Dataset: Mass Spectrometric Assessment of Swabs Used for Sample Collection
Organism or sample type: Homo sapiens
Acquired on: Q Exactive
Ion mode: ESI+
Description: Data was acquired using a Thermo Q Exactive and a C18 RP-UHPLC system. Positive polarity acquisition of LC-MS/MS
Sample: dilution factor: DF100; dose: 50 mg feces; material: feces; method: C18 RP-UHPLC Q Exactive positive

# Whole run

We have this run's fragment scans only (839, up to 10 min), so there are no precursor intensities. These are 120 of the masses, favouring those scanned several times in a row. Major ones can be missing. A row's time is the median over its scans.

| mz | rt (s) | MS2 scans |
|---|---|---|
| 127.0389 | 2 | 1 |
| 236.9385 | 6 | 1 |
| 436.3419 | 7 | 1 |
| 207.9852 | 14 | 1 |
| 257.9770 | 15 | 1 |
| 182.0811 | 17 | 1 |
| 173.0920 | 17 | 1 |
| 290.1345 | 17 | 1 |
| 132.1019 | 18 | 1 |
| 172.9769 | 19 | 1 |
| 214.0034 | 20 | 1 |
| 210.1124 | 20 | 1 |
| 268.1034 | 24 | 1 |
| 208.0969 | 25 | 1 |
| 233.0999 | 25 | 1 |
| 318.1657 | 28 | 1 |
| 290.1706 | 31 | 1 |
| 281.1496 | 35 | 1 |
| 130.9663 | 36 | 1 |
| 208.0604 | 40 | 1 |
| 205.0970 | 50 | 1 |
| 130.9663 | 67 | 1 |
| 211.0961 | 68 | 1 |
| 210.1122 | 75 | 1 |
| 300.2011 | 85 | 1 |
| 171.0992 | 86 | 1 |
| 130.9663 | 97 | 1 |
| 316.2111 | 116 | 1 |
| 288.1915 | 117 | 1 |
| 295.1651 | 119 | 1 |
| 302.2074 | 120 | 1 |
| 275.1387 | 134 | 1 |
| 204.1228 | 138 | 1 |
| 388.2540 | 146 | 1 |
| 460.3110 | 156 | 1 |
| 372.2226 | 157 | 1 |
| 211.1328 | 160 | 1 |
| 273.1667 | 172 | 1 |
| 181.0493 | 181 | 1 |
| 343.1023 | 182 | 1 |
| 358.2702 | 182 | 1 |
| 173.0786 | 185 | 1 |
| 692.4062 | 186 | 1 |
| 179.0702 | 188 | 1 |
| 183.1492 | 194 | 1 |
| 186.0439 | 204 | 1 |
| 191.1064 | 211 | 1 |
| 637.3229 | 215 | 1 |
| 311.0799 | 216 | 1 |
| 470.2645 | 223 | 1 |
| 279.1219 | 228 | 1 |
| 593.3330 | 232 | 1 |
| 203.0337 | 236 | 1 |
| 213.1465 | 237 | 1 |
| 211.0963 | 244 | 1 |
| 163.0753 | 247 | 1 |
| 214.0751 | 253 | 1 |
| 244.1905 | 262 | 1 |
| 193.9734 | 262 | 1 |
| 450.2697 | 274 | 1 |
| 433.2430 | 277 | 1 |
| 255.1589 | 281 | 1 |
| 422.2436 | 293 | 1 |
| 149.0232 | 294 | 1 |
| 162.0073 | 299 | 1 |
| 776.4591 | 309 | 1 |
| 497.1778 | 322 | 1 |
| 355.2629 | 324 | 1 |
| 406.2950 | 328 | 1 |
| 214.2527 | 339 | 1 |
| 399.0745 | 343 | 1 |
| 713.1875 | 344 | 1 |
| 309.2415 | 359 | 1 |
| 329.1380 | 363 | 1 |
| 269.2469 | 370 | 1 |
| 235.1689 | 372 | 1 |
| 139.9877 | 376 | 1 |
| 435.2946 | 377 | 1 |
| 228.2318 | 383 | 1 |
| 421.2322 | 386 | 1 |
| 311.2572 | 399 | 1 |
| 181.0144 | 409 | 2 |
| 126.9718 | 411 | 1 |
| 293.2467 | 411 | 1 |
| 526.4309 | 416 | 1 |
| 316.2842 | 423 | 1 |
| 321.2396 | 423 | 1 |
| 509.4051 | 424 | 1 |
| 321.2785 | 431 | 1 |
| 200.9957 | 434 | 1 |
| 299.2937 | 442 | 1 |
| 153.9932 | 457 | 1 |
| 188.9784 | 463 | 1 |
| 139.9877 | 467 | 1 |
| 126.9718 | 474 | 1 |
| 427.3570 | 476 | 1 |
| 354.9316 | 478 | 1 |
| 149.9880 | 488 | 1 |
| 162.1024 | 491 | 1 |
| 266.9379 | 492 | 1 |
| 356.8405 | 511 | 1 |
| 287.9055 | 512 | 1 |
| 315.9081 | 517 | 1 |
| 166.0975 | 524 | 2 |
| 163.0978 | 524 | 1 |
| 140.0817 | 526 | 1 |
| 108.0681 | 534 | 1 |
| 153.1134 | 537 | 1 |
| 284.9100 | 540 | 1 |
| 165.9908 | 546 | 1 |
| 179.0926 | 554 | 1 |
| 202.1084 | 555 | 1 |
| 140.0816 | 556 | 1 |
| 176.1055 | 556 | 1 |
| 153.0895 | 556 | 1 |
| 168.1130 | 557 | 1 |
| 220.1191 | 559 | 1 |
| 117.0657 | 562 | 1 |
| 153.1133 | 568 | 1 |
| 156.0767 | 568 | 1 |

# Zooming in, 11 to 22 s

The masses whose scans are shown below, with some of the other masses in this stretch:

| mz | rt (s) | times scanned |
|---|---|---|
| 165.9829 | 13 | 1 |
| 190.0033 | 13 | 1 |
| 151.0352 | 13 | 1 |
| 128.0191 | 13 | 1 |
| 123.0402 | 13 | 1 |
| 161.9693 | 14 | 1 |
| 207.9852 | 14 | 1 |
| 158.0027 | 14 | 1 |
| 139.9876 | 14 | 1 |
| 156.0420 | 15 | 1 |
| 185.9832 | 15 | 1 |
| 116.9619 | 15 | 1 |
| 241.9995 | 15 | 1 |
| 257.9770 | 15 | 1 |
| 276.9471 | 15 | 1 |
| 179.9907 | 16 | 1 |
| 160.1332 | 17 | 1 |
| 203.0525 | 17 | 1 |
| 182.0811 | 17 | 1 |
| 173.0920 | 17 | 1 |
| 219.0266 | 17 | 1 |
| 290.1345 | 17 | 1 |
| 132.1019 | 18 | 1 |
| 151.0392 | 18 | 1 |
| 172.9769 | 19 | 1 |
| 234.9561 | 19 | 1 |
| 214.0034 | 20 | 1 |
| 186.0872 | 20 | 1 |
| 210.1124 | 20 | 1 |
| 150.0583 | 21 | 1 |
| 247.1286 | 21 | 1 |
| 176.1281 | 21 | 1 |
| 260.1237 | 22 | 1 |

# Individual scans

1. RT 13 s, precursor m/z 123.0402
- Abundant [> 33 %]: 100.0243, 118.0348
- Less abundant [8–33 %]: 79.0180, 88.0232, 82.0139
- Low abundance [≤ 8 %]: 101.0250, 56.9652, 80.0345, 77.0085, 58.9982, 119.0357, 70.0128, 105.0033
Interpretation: Likely magnesium adduct ion: MgC4H7N2O+. A better scan would help confirm this.

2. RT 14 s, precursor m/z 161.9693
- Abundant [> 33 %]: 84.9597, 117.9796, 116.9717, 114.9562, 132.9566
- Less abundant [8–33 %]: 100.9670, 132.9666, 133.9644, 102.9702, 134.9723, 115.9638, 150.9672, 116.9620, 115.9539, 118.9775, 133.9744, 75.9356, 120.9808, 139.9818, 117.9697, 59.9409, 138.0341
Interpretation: Reads as inorganic or metal-containing ion.

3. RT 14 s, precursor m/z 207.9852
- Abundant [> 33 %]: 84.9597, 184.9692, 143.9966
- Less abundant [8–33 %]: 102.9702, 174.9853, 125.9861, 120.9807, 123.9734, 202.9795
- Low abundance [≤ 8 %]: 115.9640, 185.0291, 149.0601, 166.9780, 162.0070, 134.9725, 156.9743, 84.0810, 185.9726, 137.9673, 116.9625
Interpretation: Reads as inorganic or metal-containing ion.

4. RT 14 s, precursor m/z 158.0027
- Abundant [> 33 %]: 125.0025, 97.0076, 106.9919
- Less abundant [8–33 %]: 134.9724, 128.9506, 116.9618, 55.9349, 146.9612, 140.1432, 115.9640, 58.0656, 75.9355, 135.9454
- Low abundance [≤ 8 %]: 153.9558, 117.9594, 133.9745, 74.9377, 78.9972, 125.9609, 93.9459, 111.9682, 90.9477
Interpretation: Unknown.

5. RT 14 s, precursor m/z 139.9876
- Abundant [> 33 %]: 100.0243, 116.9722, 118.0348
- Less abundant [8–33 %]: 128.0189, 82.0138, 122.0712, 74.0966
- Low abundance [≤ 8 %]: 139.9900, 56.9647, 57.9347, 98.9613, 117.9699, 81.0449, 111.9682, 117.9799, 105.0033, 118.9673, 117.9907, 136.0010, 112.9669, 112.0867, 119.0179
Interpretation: Reads as inorganic or metal-containing ion.

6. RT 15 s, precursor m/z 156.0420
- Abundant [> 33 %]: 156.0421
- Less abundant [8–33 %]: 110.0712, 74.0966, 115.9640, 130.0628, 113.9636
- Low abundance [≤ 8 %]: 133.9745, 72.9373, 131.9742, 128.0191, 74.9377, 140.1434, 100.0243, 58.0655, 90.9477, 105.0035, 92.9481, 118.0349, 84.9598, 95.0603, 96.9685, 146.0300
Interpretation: Tentative composition C3H11NO4P+. The call may need more than this one scan.

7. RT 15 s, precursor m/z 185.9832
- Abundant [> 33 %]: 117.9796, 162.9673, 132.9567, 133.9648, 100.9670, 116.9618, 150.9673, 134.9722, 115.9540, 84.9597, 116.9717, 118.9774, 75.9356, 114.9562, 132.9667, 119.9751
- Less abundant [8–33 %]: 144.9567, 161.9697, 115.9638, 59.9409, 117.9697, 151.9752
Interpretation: Reads as inorganic or metal-containing ion.

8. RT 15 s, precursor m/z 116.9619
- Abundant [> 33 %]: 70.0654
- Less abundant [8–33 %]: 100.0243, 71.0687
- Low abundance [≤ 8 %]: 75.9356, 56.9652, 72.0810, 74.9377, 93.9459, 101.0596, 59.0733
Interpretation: Reads as inorganic or metal-containing ion. A better scan would help confirm this.

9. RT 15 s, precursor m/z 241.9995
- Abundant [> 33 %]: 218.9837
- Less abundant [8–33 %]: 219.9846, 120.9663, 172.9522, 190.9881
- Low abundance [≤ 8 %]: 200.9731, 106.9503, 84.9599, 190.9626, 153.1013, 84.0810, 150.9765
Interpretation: Reads as inorganic or metal-containing ion.

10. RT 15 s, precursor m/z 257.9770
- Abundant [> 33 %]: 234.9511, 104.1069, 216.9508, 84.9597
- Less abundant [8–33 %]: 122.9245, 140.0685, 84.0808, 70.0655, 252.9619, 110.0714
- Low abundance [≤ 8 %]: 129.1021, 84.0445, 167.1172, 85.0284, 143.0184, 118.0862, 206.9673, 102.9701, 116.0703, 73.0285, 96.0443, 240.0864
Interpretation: Reads as inorganic or metal-containing ion. A better scan would help confirm this.

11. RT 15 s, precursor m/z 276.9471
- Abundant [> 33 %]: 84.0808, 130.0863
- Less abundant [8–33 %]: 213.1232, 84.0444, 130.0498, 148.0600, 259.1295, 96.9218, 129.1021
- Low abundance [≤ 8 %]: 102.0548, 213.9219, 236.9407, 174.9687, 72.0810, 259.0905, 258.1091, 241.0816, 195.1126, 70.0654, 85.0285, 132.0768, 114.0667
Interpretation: Reads as inorganic or metal-containing ion. A better scan would help confirm this.

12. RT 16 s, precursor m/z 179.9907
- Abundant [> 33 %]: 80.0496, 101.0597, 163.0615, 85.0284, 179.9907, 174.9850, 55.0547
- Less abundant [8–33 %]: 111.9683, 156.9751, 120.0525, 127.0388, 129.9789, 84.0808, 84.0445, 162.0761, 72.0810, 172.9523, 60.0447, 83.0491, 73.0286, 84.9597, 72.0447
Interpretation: No confident match or formula.

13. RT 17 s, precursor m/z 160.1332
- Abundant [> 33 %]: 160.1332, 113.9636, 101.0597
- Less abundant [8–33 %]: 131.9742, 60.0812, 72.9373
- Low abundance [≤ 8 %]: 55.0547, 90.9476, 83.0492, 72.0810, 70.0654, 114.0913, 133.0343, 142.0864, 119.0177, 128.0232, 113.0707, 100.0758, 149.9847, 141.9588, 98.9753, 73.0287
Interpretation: The ion is C8H18NO2+.
Peaks: 160.1332: precursor; 114.0913: C6H12NO+ (loss of C2H6O); 101.0597: C5H9O2+ (loss of C3H9N); 100.0758: C5H10NO+ (loss of C3H8O); 83.0492: C5H7O+; 72.0810: C4H10N+ (loss of C4H8O2); 70.0654: C4H8N+ (loss of C4H10O2); 60.0812: C3H10N+; 55.0547: C4H7+

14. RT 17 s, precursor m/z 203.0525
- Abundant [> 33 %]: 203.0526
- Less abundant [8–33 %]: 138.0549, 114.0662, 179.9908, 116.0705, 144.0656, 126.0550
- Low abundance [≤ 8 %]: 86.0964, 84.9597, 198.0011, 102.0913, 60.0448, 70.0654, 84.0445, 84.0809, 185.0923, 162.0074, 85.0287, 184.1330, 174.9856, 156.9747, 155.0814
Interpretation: By mass alone: 138.0549 C7H8NO2+, 126.0550 C6H8NO2+, 84.0445 C4H6NO+, 60.0448 C2H6NO+.

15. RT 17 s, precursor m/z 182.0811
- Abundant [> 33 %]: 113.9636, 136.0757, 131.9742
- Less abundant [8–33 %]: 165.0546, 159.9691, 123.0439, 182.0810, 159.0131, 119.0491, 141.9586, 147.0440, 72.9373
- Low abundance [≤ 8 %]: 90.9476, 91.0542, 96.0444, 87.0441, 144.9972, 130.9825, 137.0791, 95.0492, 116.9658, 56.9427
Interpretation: The ion is C9H12NO3+. Much of the strong signal is not assigned to this ion.

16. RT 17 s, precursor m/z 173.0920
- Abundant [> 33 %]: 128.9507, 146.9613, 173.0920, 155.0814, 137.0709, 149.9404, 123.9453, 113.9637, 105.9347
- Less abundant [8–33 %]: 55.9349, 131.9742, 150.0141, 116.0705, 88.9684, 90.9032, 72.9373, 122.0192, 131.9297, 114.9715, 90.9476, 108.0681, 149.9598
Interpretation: The ion is C7H13N2O3+. A better scan would help confirm this. Much of the strong signal is not assigned to this ion.

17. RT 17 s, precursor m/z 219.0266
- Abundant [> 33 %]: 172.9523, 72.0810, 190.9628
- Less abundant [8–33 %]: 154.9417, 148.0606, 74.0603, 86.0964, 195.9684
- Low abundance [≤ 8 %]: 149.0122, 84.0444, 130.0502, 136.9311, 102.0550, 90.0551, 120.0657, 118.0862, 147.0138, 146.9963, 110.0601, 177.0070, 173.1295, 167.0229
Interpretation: Tentative composition C9H8NaO5+. This ion alone may not settle the call. Much of the strong signal is not assigned to this ion.

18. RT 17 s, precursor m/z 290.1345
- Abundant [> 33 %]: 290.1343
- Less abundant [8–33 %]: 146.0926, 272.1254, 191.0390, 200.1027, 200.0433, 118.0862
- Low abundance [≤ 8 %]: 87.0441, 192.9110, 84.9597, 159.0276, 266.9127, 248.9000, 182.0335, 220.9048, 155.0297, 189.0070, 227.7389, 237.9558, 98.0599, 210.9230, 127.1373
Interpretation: The ion is C11H20N3O6+. A better scan would help confirm this.
Peaks: 290.1343: precursor; 200.1027: C8H14N3O3+ (loss of C3H6O3); 200.0433: C7H8N2O5+•; 159.0276: C4H5N3O4+•; 155.0297: C2H7N2O6+; 146.0926: C5H12N3O2+; 118.0862: C5H12NO2+; 98.0599: C5H8NO+; 87.0441: C4H7O2+

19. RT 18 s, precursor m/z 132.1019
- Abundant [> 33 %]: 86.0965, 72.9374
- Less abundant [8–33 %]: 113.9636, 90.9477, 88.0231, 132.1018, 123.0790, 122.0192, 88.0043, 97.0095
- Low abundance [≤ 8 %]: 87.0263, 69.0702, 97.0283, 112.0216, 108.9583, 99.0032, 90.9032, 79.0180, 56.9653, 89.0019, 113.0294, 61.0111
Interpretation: Likely formula C6H13NO2 ([M+H]+, ion C6H14NO2+).

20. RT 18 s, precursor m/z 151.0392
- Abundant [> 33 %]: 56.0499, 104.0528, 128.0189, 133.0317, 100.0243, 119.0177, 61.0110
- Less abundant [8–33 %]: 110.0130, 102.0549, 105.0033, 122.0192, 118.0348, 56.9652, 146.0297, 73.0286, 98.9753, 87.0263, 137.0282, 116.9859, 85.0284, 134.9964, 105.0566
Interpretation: Tentative composition C8H7O3+. Possibly formed in the source. Much of the strong signal is not assigned to this ion.

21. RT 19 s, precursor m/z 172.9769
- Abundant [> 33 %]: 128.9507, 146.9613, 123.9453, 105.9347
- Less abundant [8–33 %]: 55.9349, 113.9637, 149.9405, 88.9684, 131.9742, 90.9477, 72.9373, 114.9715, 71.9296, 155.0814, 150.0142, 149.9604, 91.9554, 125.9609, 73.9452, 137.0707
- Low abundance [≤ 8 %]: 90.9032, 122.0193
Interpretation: Reads as inorganic or metal-containing ion.

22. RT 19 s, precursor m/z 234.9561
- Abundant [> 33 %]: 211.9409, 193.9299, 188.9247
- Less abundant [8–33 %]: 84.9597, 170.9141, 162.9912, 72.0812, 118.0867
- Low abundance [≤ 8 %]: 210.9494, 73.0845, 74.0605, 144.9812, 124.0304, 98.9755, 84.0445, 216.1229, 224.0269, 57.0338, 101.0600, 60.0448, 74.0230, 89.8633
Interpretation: Reads as inorganic or metal-containing ion.

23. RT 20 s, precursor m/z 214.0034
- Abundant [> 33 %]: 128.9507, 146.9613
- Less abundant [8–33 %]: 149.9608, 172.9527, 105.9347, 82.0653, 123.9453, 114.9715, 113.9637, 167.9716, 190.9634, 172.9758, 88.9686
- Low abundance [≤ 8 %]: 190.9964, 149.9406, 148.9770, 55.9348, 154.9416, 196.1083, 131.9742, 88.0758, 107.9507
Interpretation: Reads as inorganic or metal-containing ion.

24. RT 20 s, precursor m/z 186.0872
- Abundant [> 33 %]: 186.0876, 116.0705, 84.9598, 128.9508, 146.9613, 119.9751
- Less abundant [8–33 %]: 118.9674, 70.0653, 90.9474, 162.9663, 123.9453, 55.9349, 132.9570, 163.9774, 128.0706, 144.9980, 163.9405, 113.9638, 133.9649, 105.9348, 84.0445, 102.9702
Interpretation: Tentative composition C7H12N3O3+. A better scan would help confirm this. Much of the strong signal is not assigned to this ion.

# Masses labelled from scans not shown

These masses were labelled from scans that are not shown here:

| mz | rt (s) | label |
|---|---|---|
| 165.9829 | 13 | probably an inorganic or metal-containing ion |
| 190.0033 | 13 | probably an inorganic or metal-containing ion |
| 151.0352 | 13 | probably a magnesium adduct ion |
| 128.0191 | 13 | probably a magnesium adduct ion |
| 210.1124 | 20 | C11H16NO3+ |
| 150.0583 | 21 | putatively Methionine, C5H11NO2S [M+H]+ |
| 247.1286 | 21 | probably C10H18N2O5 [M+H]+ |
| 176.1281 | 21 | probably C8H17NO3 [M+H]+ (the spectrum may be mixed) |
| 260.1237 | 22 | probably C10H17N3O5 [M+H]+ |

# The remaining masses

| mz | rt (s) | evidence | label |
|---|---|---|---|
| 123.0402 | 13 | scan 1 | probably a magnesium adduct ion |
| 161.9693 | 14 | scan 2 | probably an inorganic or metal-containing ion |
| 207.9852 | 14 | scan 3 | probably an inorganic or metal-containing ion |
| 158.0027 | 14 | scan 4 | unknown |
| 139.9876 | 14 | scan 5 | probably an inorganic or metal-containing ion |
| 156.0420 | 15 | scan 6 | tentatively C3H11NO4P+ |
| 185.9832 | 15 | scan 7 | probably an inorganic or metal-containing ion |
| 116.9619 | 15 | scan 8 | probably an inorganic or metal-containing ion |
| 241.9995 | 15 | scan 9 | probably an inorganic or metal-containing ion |
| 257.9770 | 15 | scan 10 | probably an inorganic or metal-containing ion |
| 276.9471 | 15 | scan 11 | probably an inorganic or metal-containing ion |
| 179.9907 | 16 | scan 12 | unknown |
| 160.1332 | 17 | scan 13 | C8H18NO2+ |
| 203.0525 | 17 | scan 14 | unknown |
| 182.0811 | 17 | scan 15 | probably C9H12NO3+ (the spectrum may be mixed) |
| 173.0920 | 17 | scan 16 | probably C7H13N2O3+ (the spectrum may be mixed) |
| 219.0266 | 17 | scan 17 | tentatively C9H8NaO5+ (the spectrum may be mixed) |
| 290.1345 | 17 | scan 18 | probably C11H20N3O6+ |
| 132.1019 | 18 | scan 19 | probably C6H13NO2 [M+H]+ |
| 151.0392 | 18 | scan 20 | tentatively C8H7O3+ (the spectrum may be mixed) |
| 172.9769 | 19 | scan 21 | probably an inorganic or metal-containing ion |
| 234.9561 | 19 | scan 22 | probably an inorganic or metal-containing ion |
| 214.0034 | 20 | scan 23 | probably an inorganic or metal-containing ion |
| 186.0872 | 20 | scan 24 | tentatively C7H12N3O3+ (the spectrum may be mixed) |